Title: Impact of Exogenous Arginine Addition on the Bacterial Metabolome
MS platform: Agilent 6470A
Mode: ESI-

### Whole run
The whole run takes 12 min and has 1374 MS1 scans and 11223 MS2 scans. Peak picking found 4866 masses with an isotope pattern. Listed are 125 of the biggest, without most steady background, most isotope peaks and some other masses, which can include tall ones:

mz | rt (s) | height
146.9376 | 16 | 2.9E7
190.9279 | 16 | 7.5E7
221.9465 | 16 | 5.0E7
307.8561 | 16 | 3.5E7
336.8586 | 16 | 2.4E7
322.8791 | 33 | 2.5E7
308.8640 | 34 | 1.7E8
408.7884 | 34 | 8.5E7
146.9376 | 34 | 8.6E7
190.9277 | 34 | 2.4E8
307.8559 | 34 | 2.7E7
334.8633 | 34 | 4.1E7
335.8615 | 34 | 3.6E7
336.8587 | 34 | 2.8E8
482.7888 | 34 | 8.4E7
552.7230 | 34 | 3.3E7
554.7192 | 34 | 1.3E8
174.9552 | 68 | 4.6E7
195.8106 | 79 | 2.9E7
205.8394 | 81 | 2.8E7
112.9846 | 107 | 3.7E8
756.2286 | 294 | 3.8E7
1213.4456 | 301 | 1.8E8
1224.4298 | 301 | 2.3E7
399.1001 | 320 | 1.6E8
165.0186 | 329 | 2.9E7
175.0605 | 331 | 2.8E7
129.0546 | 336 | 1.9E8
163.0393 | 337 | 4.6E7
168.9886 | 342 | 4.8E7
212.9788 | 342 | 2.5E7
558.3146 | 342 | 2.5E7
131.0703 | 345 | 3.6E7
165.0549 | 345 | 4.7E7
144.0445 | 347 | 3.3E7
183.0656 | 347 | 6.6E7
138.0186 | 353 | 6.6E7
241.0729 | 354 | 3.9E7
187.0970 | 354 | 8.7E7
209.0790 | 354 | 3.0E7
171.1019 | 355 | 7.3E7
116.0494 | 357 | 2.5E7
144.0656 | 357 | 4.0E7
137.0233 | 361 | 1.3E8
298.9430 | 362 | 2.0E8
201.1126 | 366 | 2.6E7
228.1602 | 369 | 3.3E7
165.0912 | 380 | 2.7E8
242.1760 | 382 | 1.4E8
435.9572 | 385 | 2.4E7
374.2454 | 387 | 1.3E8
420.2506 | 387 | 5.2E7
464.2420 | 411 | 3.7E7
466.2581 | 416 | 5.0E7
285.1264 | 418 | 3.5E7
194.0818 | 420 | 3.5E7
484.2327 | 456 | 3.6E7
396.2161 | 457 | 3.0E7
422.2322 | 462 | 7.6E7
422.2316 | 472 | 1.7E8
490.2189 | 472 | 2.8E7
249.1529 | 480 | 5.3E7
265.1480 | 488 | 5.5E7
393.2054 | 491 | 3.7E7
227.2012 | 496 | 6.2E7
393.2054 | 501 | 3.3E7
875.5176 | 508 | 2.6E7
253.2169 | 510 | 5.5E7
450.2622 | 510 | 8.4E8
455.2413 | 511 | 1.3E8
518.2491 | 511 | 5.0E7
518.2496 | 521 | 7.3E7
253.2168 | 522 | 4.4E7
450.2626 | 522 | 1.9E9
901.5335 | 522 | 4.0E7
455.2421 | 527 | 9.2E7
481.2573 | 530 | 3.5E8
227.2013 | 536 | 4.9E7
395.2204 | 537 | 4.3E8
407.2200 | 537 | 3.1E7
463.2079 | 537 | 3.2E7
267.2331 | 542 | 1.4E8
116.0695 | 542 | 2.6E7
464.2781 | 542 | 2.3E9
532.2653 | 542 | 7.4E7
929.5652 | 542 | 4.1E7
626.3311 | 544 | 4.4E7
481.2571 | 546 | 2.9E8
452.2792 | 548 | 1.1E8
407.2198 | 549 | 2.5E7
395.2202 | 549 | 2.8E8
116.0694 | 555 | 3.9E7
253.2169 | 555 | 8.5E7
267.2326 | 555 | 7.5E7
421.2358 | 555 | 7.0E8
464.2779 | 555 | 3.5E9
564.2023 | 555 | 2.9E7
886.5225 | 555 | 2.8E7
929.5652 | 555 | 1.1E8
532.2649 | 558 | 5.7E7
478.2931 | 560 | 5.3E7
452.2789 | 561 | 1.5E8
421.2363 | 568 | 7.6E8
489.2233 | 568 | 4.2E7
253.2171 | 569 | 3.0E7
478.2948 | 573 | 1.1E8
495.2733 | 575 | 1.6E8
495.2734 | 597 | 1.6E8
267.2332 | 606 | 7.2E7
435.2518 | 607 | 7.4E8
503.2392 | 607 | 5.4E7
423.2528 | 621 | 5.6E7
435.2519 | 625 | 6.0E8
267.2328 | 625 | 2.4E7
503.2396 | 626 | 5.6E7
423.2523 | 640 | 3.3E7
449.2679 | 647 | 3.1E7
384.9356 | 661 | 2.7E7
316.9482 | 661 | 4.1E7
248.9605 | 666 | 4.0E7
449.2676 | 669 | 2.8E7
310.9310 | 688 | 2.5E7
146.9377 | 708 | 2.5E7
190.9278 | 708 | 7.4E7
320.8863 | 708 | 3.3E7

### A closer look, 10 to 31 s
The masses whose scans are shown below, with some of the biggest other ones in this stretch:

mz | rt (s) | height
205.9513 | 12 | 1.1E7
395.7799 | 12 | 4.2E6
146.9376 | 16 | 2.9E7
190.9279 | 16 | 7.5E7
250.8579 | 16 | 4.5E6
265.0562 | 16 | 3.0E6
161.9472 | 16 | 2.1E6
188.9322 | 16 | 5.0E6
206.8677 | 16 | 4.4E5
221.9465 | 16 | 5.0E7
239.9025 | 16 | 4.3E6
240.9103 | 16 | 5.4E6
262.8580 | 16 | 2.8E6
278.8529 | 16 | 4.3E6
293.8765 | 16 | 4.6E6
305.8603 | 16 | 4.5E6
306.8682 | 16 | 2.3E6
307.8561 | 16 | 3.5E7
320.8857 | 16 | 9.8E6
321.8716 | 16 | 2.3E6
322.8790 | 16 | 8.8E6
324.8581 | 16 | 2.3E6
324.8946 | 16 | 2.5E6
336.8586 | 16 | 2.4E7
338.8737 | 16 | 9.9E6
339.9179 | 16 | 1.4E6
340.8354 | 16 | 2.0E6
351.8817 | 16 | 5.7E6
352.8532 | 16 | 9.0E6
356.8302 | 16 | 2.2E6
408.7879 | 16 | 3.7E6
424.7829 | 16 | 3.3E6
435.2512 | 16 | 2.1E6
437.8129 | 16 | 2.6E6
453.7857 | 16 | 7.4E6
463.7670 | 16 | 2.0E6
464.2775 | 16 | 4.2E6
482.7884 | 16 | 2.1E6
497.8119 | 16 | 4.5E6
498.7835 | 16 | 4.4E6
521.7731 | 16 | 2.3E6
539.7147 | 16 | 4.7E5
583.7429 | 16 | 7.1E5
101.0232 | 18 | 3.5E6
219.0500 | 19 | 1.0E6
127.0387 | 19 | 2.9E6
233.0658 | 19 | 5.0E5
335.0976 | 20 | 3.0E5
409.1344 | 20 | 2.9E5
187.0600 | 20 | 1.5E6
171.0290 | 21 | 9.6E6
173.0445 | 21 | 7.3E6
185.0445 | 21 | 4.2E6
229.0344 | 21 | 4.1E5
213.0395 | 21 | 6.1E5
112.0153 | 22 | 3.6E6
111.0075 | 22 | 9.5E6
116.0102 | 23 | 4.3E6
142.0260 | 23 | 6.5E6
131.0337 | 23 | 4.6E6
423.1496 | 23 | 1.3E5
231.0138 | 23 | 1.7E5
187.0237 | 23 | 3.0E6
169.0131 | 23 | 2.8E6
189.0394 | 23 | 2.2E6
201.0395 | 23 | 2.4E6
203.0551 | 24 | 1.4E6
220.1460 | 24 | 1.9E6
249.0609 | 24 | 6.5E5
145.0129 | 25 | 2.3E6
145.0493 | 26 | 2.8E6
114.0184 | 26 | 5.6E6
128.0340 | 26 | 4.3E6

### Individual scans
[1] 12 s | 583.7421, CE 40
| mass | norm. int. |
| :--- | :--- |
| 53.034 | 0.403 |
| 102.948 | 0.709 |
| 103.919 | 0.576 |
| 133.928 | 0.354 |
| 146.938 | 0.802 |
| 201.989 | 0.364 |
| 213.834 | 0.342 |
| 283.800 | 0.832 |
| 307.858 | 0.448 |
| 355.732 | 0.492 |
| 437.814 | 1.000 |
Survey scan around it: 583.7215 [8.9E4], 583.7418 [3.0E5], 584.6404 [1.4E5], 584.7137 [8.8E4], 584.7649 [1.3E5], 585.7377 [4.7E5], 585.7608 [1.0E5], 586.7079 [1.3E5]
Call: Likely inorganic or metal-containing ion.

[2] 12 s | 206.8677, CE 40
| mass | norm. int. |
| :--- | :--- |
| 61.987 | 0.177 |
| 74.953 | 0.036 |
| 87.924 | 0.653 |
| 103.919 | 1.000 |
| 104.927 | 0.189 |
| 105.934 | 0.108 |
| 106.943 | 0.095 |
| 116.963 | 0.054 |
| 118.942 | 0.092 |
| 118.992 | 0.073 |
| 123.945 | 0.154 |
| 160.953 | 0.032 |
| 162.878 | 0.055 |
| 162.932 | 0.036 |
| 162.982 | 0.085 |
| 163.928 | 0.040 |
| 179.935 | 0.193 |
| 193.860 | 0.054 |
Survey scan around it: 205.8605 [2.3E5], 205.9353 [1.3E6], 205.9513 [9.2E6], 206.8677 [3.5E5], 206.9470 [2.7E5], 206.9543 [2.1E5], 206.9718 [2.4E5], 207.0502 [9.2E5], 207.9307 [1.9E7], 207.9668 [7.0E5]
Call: Likely inorganic or metal-containing ion. The spectrum may be mixed.

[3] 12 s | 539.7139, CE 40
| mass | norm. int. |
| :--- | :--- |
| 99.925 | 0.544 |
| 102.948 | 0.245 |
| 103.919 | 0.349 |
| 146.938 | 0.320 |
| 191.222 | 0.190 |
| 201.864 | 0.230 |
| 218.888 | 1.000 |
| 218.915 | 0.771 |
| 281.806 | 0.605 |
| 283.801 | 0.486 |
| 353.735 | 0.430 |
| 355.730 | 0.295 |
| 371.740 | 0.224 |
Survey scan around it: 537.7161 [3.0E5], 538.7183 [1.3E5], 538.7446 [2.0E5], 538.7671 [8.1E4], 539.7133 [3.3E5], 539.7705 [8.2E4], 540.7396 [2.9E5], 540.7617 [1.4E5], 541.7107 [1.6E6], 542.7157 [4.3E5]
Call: Likely inorganic or metal-containing ion.

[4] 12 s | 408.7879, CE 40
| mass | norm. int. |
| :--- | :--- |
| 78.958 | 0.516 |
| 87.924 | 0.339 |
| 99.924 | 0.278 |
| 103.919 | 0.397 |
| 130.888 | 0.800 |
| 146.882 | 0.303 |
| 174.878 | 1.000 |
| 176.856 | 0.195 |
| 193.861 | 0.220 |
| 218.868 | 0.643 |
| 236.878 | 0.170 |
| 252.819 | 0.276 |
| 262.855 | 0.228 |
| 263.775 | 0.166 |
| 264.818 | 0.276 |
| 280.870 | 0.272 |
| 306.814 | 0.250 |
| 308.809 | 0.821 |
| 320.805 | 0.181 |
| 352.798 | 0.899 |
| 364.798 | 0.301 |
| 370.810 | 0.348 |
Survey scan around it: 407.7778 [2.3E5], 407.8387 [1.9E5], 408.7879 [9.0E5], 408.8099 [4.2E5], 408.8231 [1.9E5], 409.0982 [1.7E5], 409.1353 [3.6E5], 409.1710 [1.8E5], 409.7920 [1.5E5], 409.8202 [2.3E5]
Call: Likely inorganic or metal-containing ion. The spectrum may be mixed.

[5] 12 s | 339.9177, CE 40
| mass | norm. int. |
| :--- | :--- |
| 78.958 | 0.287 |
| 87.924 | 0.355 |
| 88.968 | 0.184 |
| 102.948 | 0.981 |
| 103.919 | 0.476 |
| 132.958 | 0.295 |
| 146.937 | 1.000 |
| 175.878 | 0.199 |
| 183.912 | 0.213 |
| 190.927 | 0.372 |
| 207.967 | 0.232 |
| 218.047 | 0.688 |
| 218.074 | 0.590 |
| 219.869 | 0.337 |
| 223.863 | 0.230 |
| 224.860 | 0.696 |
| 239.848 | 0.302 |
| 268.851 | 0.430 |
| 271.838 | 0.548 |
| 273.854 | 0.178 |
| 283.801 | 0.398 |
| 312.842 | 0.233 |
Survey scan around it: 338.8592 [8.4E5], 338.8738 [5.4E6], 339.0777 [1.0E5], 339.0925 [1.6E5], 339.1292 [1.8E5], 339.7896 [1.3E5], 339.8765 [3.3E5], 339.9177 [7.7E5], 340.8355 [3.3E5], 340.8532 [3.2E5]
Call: Likely inorganic or metal-containing ion.

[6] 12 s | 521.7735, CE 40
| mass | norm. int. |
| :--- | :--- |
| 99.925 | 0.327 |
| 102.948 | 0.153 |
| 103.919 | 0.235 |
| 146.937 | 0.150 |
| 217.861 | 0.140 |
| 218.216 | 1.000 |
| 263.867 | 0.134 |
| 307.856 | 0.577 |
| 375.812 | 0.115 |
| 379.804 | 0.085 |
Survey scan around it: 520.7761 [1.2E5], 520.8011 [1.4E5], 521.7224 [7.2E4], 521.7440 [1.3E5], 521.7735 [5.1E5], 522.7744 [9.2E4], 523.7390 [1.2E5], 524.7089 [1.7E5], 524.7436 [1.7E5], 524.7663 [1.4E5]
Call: Likely inorganic or metal-containing ion.

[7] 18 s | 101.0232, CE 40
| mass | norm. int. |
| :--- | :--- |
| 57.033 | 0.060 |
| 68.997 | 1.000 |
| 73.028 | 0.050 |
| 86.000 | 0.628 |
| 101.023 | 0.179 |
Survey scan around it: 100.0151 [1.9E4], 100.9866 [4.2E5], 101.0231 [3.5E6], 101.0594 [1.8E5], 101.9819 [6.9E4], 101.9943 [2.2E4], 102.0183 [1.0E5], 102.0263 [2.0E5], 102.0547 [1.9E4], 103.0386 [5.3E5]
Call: Tentative composition C4H5O3-. May be an in-source fragment.
Peak formulas, by exact mass:
  57.033 C3H5O- (loss of CO2)
  68.997 C3HO2- (loss of CH4O)
  73.028 C3H5O2- (loss of CO)
  101.023 C4H5O3- precursor

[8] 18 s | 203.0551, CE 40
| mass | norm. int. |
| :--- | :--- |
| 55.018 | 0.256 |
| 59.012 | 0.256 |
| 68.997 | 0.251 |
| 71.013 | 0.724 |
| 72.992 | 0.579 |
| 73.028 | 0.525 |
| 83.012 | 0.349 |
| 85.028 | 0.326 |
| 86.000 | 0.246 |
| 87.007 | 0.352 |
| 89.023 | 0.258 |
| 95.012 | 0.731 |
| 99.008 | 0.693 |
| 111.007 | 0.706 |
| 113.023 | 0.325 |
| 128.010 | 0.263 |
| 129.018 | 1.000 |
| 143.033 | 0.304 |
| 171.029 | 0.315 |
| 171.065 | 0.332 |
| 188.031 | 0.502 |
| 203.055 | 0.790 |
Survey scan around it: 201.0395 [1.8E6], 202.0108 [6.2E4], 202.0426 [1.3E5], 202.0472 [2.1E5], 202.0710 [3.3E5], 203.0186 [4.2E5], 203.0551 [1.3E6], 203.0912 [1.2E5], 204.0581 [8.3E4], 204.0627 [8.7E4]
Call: Tentative composition C8H11O6-.
Peak formulas, by exact mass:
  55.018 C3H3O-
  59.012 C2H3O2-
  68.997 C3HO2-
  71.013 C3H3O2-
  72.992 C2HO3-
  73.028 C3H5O2-
  83.012 C4H3O2-
  85.028 C4H5O2-
  87.007 C3H3O3-
  89.023 C3H5O3-
  95.012 C5H3O2-
  99.008 C4H3O3-
  111.007 C5H3O3- (loss of C3H8O3)
  113.023 C5H5O3- (loss of C3H6O3)
  129.018 C5H5O4- (loss of C3H6O2)
  143.033 C6H7O4- (loss of C2H4O2)
  171.029 C7H7O5- (loss of CH4O)
  203.055 C8H11O6- precursor

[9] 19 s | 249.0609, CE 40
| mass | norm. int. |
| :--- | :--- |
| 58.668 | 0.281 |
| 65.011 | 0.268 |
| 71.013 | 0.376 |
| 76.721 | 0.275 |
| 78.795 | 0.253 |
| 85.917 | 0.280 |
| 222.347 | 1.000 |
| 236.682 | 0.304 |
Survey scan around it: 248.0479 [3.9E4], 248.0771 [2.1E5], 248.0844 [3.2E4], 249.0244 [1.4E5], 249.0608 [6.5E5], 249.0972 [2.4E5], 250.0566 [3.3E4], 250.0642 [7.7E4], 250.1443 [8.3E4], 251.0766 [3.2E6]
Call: Tentative composition C9H13O8-. This scan alone may not settle the call. Some main peaks are unassigned, so the spectrum may be mixed.

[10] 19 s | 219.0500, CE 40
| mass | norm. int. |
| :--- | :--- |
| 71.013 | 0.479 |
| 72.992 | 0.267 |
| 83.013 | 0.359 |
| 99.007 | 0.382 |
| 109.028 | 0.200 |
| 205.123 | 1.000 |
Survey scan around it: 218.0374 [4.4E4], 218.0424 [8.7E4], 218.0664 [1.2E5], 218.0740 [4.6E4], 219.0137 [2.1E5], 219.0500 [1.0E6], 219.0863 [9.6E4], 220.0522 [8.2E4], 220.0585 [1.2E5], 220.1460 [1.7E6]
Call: Tentative composition C8H11O7-. This ion alone may not settle the call.
Peak formulas, by exact mass:
  71.013 C3H3O2-
  72.992 C2HO3-
  83.013 C4H3O2-
  99.007 C4H3O3-
  109.028 C6H5O2-

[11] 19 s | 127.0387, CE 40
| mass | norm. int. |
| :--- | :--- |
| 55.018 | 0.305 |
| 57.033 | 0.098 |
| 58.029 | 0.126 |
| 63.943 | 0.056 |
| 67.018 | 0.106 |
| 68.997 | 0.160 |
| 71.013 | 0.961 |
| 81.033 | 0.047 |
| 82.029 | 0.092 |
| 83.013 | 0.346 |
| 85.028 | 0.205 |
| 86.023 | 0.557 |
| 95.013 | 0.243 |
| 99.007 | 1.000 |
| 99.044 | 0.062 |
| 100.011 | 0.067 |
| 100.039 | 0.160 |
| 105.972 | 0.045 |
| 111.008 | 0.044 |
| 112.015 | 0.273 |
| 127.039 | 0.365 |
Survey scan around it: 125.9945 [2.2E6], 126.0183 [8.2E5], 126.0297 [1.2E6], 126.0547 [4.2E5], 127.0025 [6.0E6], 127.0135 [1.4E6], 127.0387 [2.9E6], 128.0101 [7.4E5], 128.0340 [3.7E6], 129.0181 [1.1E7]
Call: Composition C6H7O3-; not identified further.
Peak formulas, by exact mass:
  55.018 C3H3O- (loss of C3H4O2)
  57.033 C3H5O- (loss of C3H2O2)
  67.018 C4H3O- (loss of C2H4O2)
  68.997 C3HO2- (loss of C3H6O)
  71.013 C3H3O2- (loss of C3H4O)
  81.033 C5H5O- (loss of CH2O2)
  83.013 C4H3O2- (loss of C2H4O)
  85.028 C4H5O2- (loss of C2H2O)
  95.013 C5H3O2- (loss of CH4O)
  99.007 C4H3O3- (loss of C2H4)
  99.044 C5H7O2- (loss of CO)
  111.008 C5H3O3- (loss of CH4)
  127.039 C6H7O3- precursor

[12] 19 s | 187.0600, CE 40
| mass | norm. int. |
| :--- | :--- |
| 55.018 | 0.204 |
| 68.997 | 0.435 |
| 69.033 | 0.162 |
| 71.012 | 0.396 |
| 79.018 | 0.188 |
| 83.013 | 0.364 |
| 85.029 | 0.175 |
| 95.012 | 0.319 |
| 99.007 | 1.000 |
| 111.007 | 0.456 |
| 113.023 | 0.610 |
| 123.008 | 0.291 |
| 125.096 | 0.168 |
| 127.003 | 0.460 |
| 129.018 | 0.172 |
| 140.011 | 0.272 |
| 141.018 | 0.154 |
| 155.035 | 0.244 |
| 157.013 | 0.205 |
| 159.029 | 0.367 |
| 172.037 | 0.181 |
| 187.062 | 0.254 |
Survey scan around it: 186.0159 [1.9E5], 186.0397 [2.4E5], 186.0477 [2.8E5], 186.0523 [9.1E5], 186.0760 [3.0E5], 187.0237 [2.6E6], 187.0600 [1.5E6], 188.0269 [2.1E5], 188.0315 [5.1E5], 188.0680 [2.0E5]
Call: Tentative composition C8H11O5-. This ion alone may not settle the call. The spectrum may be mixed.
Peak formulas, by exact mass:
  55.018 C3H3O-
  68.997 C3HO2-
  69.033 C4H5O-
  71.012 C3H3O2-
  79.018 C5H3O-
  83.013 C4H3O2-
  85.029 C4H5O2-
  95.012 C5H3O2- (loss of C3H8O3)
  99.007 C4H3O3- (loss of C4H8O2)
  111.007 C5H3O3- (loss of C3H8O2)
  113.023 C5H5O3- (loss of C3H6O2)
  127.003 C5H3O4- (loss of C3H8O)
  129.018 C5H5O4- (loss of C3H6O)
  141.018 C6H5O4- (loss of C2H6O)
  155.035 C7H7O4- (loss of CH4O)
  157.013 C6H5O5- (loss of C2H6)
  159.029 C6H7O5- (loss of C2H4)

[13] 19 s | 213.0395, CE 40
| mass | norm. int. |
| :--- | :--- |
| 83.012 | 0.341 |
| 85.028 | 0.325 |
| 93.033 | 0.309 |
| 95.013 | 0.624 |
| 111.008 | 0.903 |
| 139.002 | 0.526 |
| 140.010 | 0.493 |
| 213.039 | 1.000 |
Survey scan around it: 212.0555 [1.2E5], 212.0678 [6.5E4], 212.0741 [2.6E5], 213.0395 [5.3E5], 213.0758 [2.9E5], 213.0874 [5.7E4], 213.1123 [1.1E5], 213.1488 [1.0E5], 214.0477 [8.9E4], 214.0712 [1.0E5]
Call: Tentative composition C9H9O6-. The spectrum may be mixed.
Peak formulas, by exact mass:
  83.012 C4H3O2-
  85.028 C4H5O2-
  93.033 C6H5O-
  95.013 C5H3O2-
  111.008 C5H3O3-
  213.039 C9H9O6- precursor

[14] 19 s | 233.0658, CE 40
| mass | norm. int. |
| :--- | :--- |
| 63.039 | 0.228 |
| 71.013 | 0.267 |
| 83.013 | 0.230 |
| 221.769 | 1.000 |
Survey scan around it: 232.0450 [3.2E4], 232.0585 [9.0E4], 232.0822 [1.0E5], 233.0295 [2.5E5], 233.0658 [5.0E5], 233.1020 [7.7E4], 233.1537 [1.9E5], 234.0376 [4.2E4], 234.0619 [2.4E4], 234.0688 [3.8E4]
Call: Tentative composition C9H13O7-. This scan alone may not settle the call. The spectrum may be mixed.

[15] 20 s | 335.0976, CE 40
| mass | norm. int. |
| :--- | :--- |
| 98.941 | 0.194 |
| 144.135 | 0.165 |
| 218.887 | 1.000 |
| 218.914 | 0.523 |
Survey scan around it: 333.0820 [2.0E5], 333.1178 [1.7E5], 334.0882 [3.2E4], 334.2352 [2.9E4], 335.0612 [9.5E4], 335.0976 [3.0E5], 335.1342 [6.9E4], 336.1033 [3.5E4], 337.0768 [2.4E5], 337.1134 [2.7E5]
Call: Tentative composition C13H19O10-. This ion alone may not settle the call. Some main peaks are unassigned, so the spectrum may be mixed.

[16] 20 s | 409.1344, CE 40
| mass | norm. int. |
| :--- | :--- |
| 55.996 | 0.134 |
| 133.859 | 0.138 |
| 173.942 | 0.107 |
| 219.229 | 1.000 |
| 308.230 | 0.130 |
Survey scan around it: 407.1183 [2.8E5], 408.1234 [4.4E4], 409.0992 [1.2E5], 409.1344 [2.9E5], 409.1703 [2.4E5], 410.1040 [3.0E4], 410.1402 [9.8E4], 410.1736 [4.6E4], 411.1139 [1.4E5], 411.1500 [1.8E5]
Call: Tentative composition C16H25O12-. This ion alone may not settle the call. Some main peaks are unassigned, so the spectrum may be mixed. The spectrum may be mixed.

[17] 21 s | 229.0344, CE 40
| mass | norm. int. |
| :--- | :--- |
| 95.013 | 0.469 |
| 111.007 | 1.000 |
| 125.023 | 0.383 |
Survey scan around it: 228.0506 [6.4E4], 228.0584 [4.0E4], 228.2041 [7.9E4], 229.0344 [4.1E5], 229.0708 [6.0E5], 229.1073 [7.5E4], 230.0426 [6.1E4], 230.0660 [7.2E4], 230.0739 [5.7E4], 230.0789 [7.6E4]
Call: Tentative composition C9H9O7-. The spectrum may be mixed.
Peak formulas, by exact mass:
  95.013 C5H3O2-
  111.007 C5H3O3-
  125.023 C6H5O3-

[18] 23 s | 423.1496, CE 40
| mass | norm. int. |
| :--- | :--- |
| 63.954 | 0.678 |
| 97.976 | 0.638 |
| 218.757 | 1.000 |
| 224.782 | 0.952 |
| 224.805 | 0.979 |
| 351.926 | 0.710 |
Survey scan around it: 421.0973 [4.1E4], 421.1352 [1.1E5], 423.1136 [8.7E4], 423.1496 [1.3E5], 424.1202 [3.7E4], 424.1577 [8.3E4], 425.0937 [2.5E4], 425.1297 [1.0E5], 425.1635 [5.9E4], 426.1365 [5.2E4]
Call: Tentative composition C17H27O12-. This ion alone may not settle the call. Some main peaks are unassigned, so the spectrum may be mixed.

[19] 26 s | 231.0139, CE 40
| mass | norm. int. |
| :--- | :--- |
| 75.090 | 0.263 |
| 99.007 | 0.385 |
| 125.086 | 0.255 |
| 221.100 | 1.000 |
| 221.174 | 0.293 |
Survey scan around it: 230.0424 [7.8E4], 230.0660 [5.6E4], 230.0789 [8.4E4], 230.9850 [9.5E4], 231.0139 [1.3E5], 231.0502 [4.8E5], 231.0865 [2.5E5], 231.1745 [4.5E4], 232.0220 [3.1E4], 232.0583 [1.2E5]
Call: Tentative composition C8H7O8-. This ion alone may not settle the call. The spectrum may be mixed.

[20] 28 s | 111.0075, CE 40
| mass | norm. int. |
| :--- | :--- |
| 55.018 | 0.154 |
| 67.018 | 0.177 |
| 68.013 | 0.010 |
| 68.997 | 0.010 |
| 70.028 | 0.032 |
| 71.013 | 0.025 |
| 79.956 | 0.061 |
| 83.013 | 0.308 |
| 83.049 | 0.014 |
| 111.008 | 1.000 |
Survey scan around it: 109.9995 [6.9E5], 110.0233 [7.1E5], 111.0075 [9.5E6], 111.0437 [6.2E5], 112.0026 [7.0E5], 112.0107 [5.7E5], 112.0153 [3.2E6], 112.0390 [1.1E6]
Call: Tentative composition C5H3O3-.
Peak formulas, by exact mass:
  55.018 C3H3O- (loss of C2O2)
  67.018 C4H3O- (loss of CO2)
  83.013 C4H3O2- (loss of CO)
  111.008 C5H3O3- precursor

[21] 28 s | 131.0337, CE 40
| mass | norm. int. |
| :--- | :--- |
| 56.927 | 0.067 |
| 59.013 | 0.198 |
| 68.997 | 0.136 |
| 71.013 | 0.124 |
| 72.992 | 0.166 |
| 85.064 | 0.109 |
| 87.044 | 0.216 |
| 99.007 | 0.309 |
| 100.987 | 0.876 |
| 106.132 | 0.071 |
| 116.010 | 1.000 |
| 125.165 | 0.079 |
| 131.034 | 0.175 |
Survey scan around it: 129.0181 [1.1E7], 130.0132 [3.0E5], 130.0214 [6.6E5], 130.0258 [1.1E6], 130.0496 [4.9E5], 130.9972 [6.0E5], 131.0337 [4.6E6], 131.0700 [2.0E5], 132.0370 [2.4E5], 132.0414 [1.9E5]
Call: Composition C5H7O4-; not identified further.
Peak formulas, by exact mass:
  59.013 C2H3O2- (loss of C3H4O2)
  68.997 C3HO2- (loss of C2H6O2)
  71.013 C3H3O2- (loss of C2H4O2)
  72.992 C2HO3- (loss of C3H6O)
  87.044 C4H7O2- (loss of CO2)
  99.007 C4H3O3- (loss of CH4O)
  100.987 C3HO4- (loss of C2H6)
  131.034 C5H7O4- precursor

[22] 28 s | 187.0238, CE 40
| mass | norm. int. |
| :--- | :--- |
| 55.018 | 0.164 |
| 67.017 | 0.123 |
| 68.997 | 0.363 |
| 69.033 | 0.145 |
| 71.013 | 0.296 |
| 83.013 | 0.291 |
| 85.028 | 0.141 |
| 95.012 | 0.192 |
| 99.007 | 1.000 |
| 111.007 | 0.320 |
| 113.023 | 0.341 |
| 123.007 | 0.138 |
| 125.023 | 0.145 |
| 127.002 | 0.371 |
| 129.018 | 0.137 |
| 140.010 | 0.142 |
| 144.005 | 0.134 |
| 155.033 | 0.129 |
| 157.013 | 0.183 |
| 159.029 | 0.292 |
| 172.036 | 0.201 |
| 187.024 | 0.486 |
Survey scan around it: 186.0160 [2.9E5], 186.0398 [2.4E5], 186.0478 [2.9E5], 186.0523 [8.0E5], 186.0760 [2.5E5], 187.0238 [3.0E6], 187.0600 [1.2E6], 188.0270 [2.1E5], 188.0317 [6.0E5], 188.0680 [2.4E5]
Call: Composition C7H7O6-; not identified further.
Peak formulas, by exact mass:
  55.018 C3H3O-
  67.017 C4H3O-
  68.997 C3HO2-
  69.033 C4H5O-
  71.013 C3H3O2-
  83.013 C4H3O2-
  85.028 C4H5O2-
  95.012 C5H3O2- (loss of C2H4O4)
  99.007 C4H3O3- (loss of C3H4O3)
  111.007 C5H3O3- (loss of C2H4O3)
  113.023 C5H5O3- (loss of C2H2O3)
  125.023 C6H5O3- (loss of CH2O3)
  127.002 C5H3O4- (loss of C2H4O2)
  129.018 C5H5O4- (loss of C2H2O2)
  157.013 C6H5O5- (loss of CH2O)
  159.029 C6H7O5- (loss of CO)
  187.024 C7H7O6- precursor

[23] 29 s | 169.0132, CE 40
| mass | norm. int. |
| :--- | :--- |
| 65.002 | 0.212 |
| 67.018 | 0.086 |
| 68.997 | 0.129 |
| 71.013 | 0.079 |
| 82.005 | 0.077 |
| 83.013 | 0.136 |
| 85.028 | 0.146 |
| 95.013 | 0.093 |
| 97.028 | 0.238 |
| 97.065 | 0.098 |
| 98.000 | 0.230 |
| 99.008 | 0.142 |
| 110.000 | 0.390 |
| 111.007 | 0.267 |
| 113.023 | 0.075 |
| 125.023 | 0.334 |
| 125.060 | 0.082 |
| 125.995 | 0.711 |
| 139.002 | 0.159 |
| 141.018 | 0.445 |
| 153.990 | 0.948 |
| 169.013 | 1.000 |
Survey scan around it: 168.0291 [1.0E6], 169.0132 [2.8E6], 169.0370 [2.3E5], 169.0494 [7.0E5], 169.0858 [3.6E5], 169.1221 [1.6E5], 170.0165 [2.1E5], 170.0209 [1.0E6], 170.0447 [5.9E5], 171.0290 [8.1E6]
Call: Composition C7H5O5-; not identified further.
Peak formulas, by exact mass:
  65.002 C4HO-
  67.018 C4H3O-
  68.997 C3HO2-
  71.013 C3H3O2- (loss of C4H2O3)
  83.013 C4H3O2- (loss of C3H2O3)
  85.028 C4H5O2- (loss of C3O3)
  95.013 C5H3O2- (loss of C2H2O3)
  97.028 C5H5O2- (loss of C2O3)
  99.008 C4H3O3- (loss of C3H2O2)
  111.007 C5H3O3- (loss of C2H2O2)
  113.023 C5H5O3- (loss of C2O2)
  125.023 C6H5O3- (loss of CO2)
  141.018 C6H5O4- (loss of CO)
  169.013 C7H5O5- precursor

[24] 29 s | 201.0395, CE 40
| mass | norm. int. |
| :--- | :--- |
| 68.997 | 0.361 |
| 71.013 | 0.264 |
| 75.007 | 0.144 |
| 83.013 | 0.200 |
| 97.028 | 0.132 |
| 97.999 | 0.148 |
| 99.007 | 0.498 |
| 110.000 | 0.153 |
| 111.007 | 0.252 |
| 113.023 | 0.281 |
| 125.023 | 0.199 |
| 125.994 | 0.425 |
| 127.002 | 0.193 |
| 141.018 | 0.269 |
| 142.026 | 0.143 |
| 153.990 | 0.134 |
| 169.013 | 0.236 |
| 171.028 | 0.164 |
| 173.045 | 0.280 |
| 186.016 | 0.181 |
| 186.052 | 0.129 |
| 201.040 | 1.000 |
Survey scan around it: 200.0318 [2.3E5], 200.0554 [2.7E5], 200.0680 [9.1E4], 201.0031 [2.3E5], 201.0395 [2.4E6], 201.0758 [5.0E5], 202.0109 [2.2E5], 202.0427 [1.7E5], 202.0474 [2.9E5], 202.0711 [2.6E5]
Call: Tentative composition C8H9O6-.
Peak formulas, by exact mass:
  68.997 C3HO2-
  71.013 C3H3O2-
  75.007 C2H3O3-
  83.013 C4H3O2-
  97.028 C5H5O2-
  99.007 C4H3O3-
  111.007 C5H3O3- (loss of C3H6O3)
  113.023 C5H5O3- (loss of C3H4O3)
  125.023 C6H5O3- (loss of C2H4O3)
  127.002 C5H3O4- (loss of C3H6O2)
  141.018 C6H5O4- (loss of C2H4O2)
  169.013 C7H5O5- (loss of CH4O)
  171.028 C7H7O5- (loss of CH2O)
  173.045 C7H9O5- (loss of CO)
  201.040 C8H9O6- precursor

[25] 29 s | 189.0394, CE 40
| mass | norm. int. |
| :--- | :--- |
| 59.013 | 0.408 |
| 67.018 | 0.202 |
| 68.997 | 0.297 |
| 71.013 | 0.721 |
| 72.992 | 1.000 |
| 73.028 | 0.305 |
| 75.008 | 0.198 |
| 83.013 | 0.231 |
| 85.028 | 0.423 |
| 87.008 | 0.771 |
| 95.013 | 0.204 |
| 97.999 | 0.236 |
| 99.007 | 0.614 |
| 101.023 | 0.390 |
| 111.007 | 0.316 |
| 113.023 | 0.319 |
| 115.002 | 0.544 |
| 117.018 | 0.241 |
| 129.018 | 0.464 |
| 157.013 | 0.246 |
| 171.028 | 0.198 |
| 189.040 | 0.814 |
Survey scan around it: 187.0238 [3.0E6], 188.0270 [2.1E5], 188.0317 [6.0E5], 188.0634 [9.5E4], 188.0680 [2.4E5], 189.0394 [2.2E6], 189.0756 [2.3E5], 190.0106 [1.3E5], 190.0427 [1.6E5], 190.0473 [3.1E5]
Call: Composition C7H9O6-; not identified further.
Peak formulas, by exact mass:
  59.013 C2H3O2-
  67.018 C4H3O-
  68.997 C3HO2-
  71.013 C3H3O2-
  72.992 C2HO3-
  73.028 C3H5O2-
  75.008 C2H3O3-
  83.013 C4H3O2-
  85.028 C4H5O2-
  87.008 C3H3O3-
  95.013 C5H3O2- (loss of C2H6O4)
  99.007 C4H3O3- (loss of C3H6O3)
  101.023 C4H5O3- (loss of C3H4O3)
  111.007 C5H3O3- (loss of C2H6O3)
  113.023 C5H5O3- (loss of C2H4O3)
  115.002 C4H3O4- (loss of C3H6O2)
  117.018 C4H5O4- (loss of C3H4O2)
  129.018 C5H5O4- (loss of C2H4O2)
  157.013 C6H5O5- (loss of CH4O)
  171.028 C7H7O5- (loss of H2O)
  189.040 C7H9O6- precursor

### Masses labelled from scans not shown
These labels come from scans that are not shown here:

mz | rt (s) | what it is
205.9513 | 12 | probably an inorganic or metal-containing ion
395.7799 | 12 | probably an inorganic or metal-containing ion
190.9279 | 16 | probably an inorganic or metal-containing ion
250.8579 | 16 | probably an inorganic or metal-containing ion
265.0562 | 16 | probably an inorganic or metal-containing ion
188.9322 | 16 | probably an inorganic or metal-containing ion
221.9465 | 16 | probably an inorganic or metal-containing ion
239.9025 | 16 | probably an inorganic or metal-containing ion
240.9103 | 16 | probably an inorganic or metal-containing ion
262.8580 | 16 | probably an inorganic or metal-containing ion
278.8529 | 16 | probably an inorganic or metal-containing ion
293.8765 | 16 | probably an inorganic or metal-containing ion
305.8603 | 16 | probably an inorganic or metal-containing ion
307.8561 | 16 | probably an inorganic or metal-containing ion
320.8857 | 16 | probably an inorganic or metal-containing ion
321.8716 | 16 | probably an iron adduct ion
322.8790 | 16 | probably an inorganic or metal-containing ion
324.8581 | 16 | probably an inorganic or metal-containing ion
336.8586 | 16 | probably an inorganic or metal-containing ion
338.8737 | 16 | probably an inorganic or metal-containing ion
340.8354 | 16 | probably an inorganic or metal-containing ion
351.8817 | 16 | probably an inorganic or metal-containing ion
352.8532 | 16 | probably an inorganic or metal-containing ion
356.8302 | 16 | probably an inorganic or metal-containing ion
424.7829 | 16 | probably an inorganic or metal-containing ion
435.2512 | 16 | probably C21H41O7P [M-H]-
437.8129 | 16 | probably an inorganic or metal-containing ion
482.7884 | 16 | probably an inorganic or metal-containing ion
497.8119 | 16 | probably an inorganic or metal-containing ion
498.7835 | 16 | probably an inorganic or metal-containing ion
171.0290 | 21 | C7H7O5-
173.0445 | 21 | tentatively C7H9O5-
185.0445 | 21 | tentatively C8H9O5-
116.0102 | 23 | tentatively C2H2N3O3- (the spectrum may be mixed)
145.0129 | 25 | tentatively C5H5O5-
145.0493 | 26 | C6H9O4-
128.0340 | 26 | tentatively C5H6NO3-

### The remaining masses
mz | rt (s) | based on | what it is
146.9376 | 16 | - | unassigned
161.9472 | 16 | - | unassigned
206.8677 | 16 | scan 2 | probably an inorganic or metal-containing ion
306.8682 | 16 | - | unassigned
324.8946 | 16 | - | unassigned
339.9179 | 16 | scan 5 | probably an inorganic or metal-containing ion
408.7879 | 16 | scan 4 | probably an inorganic or metal-containing ion
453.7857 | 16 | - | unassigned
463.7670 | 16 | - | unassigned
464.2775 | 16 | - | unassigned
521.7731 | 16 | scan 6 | probably an inorganic or metal-containing ion
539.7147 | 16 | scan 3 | probably an inorganic or metal-containing ion
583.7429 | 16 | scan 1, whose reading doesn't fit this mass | unassigned
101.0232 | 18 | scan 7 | tentatively C4H5O3-
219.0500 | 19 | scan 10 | tentatively C8H11O7-
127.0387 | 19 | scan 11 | C6H7O3-
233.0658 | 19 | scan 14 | tentatively C9H13O7- (the spectrum may be mixed)
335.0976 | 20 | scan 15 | tentatively C13H19O10- (the spectrum may be mixed)
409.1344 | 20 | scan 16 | tentatively C16H25O12- (the spectrum may be mixed)
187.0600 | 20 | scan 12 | tentatively C8H11O5- (the spectrum may be mixed)
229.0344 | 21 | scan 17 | tentatively C9H9O7- (the spectrum may be mixed)
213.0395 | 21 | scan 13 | tentatively C9H9O6- (the spectrum may be mixed)
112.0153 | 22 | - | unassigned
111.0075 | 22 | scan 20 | tentatively C5H3O3-
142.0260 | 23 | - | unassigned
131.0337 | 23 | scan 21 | C5H7O4-
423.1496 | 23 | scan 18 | tentatively C17H27O12- (the spectrum may be mixed)
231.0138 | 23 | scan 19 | tentatively C8H7O8- (the spectrum may be mixed)
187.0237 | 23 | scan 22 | C7H7O6-
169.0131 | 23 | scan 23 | C7H5O5-
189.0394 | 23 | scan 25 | C7H9O6-
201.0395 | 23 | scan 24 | tentatively C8H9O6-
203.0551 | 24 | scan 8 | tentatively C8H11O6-
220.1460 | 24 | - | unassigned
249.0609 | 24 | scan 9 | tentatively C9H13O8- (the spectrum may be mixed)
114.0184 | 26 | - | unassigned